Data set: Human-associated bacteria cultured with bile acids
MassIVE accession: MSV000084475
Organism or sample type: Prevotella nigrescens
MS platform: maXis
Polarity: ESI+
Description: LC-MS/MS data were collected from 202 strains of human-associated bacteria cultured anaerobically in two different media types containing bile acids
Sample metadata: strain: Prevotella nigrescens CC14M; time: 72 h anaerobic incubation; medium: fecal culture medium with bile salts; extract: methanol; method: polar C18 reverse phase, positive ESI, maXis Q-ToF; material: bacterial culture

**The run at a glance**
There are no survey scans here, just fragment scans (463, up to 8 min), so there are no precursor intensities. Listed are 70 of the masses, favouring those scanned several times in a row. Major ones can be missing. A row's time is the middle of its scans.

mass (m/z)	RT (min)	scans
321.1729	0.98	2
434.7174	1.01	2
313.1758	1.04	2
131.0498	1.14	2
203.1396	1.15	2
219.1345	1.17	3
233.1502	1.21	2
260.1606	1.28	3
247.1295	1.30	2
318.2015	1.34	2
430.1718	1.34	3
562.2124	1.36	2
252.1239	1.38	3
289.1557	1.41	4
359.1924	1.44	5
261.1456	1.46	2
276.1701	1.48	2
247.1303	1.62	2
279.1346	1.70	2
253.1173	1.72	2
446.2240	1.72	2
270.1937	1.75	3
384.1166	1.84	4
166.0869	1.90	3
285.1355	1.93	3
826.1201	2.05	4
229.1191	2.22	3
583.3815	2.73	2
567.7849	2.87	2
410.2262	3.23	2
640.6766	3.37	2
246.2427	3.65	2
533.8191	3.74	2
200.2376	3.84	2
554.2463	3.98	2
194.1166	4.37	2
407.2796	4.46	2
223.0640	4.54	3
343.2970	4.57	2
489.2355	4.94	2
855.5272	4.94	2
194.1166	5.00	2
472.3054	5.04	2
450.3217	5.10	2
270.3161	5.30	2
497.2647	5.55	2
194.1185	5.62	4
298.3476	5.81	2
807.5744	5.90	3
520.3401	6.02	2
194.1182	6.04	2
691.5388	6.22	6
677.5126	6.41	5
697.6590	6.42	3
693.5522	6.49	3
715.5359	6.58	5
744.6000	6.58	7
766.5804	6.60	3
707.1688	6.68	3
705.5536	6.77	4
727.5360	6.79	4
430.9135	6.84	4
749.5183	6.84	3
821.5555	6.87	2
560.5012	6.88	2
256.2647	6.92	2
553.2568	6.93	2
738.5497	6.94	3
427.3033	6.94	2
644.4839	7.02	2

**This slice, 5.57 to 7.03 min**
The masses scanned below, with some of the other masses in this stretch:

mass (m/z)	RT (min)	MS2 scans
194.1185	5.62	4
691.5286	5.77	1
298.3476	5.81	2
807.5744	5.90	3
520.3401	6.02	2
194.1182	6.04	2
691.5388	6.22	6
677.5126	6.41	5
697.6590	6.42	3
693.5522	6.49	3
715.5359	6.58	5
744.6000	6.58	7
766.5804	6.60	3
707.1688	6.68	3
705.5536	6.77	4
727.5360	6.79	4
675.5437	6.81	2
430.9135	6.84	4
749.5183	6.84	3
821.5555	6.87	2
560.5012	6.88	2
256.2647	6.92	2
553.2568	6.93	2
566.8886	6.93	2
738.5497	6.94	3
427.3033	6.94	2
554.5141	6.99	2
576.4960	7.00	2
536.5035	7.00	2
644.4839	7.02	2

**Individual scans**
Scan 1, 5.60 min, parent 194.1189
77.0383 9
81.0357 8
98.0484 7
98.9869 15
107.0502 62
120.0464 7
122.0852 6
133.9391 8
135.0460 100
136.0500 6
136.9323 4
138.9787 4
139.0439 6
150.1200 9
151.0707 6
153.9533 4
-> The ion is C11H16NO2+. A better scan would help confirm this. Some main peaks are unassigned, so the spectrum may be mixed.

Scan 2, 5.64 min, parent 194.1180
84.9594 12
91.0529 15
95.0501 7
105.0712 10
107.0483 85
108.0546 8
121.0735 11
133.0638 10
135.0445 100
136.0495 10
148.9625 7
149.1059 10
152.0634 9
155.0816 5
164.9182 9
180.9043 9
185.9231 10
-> The ion is C11H16NO2+. A better scan would help confirm this.

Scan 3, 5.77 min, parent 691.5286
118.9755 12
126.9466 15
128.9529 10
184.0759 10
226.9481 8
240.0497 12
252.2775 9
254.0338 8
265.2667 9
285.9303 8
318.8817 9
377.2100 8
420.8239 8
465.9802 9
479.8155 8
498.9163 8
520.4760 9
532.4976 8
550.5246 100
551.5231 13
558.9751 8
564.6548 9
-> Reads as inorganic or metal-containing ion.

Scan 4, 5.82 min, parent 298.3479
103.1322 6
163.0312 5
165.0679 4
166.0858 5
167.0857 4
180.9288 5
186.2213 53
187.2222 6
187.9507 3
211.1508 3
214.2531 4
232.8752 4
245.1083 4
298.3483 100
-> The ion is C20H44N+. A better scan would help confirm this.
Annotated peaks:
186.2213 C12H28N+
214.2531 C14H32N+
298.3483 C20H44N+ precursor

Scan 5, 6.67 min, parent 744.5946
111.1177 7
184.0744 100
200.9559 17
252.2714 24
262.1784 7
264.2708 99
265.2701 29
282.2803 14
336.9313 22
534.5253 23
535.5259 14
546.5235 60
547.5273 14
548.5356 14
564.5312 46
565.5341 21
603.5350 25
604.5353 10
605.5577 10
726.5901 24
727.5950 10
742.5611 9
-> [M+H]+ of PC O-34:2, C42H82NO7P (rule-based lipid annotation). Only the total of carbons and double bonds is known.
Annotated peaks:
111.1177 C8H15+
184.0744 C5H15NO4P+
264.2708 C18H34N+
282.2803 C18H36NO+
534.5253 C35H68NO2+
535.5259 C39H67+
546.5235 C36H68NO2+
603.5350 C39H71O4+

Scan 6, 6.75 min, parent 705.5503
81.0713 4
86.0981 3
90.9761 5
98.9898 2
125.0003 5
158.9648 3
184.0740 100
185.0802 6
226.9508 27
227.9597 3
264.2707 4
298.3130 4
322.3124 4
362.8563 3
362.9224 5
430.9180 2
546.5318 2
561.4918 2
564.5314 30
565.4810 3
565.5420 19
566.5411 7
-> The ion is C38H78N2O7P+. A better scan would help confirm this.
Annotated peaks:
125.0003 C2H6O4P+
184.0740 C5H15NO4P+
264.2707 C18H34N+

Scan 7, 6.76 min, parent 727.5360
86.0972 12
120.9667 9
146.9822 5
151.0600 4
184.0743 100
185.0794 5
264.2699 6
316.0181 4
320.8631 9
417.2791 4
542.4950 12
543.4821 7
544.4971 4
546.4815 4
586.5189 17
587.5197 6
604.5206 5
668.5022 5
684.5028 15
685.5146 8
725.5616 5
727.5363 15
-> The ion is C38H77N2NaO7P+. This ion alone may not settle the call.
Annotated peaks:
86.0972 C5H12N+
146.9822 C2H5NaO4P+
264.2699 C18H34N+
417.2791 C22H42O5P+
586.5189 C36H69NNaO3+
685.5146 C37H75NaO7P+
727.5363 C38H77N2NaO7P+ precursor

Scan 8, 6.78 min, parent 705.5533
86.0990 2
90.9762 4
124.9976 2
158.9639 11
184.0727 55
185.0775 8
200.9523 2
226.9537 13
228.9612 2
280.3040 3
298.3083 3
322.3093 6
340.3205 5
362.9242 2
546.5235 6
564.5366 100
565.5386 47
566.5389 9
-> The ion is C38H78N2O7P+.
Annotated peaks:
340.3205 C21H42NO2+
546.5235 C36H68NO2+
564.5366 C36H70NO3+

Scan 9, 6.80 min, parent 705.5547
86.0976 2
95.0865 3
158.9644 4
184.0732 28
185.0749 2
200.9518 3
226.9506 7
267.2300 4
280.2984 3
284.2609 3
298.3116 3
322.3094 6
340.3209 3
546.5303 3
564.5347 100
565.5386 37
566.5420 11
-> The ion is C38H78N2O7P+.
Annotated peaks:
184.0732 C5H15NO4P+
564.5347 C36H70NO3+

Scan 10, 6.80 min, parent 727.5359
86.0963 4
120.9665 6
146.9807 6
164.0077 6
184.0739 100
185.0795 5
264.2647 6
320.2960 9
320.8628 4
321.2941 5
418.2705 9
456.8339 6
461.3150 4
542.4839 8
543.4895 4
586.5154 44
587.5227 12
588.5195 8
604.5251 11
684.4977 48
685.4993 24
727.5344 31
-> The ion is C38H77N2NaO7P+. This ion alone may not settle the call.
Annotated peaks:
86.0963 C5H12N+
320.2960 C21H38NO+
418.2705 C19H42NNaO5P+
684.4977 C36H72NNaO7P+
727.5344 C38H77N2NaO7P+ precursor

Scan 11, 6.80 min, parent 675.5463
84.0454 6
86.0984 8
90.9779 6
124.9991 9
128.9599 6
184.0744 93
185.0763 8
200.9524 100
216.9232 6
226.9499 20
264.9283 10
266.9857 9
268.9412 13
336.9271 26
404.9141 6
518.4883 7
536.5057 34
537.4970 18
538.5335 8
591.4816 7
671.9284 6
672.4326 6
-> sphingomyelin; SM 32:1;O2; C37H75N2O6P; [M+H]+. Only the total of carbons and double bonds is known.
Annotated peaks:
84.0454 C4H6NO+
124.9991 C4HN2O3+
184.0744 C5H15NO4P+
536.5057 C34H66NO3+

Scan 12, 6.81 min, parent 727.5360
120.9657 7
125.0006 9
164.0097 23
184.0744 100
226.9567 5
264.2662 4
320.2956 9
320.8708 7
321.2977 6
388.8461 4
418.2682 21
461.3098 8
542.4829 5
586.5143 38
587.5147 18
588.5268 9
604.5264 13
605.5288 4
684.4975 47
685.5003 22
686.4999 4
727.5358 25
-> The ion is C38H77N2NaO7P+. This ion alone may not settle the call.
Annotated peaks:
164.0097 C2H8NNaO4P+
684.4975 C36H72NNaO7P+
727.5358 C38H77N2NaO7P+ precursor

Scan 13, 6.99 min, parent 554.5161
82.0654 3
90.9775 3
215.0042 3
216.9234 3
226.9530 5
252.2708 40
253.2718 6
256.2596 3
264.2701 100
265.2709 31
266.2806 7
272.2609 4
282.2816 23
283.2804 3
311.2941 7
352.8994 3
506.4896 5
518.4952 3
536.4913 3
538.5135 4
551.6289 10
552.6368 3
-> Likely formula C34H67NO4 ([M+H]+, ion C34H68NO4+).
Annotated peaks:
252.2708 C17H34N+
264.2701 C18H34N+
282.2816 C18H36NO+
311.2941 C20H39O2+

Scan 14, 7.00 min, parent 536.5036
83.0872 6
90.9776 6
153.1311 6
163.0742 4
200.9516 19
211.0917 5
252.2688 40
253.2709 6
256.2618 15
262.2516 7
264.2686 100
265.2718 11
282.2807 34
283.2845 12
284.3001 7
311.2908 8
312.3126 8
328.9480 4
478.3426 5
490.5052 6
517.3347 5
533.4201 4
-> Elutes with scan 13, and the two masses fit one molecule, C34H67NO4, as [M+H]+ there and [M+H-H2O]+ here. From this scan alone: [M+H]+ of Cer 18:1;O2/16:1, C34H65NO3 (rule-based lipid annotation).
Annotated peaks:
252.2688 C17H34N+
264.2686 C18H34N+
282.2807 C18H36NO+

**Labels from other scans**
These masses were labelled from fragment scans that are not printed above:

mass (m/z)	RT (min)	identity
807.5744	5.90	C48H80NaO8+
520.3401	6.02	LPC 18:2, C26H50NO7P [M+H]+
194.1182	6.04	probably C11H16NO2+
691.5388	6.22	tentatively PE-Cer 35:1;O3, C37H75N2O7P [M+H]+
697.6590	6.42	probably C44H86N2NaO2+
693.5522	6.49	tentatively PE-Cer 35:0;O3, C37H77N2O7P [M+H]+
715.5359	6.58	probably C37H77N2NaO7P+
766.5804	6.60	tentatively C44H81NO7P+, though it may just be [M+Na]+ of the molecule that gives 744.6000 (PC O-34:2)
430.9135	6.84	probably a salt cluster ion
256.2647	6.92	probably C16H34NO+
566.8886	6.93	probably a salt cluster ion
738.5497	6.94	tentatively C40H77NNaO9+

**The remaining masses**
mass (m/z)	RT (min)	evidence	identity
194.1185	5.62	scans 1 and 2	probably C11H16NO2+ (the spectrum may be mixed)
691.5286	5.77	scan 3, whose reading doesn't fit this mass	unknown
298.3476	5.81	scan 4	probably C20H44N+
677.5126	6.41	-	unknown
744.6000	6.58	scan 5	PC O-34:2, C42H82NO7P [M+H]+
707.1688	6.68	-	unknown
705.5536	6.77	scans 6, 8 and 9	probably C38H78N2O7P+
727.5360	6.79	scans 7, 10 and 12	probably C38H77N2NaO7P+
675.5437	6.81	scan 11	SM 32:1;O2, C37H75N2O6P [M+H]+
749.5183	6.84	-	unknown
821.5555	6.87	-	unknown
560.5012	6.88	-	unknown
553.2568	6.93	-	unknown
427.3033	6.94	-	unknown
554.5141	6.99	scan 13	probably C34H67NO4 [M+H]+
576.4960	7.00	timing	probably [M+Na]+ of the molecule that gives 554.5141 (C34H67NO4)
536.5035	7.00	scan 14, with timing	Cer 18:1;O2/16:1, C34H65NO3 [M+H]+, though it may just be [M+H-H2O]+ of the molecule that gives 554.5141 (C34H67NO4)
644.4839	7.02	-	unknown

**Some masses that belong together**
- At 6.99 min, 2 masses probably come from one molecule, C34H67NO4: 554.5141 [M+H]+ and 576.4960 [M+Na]+.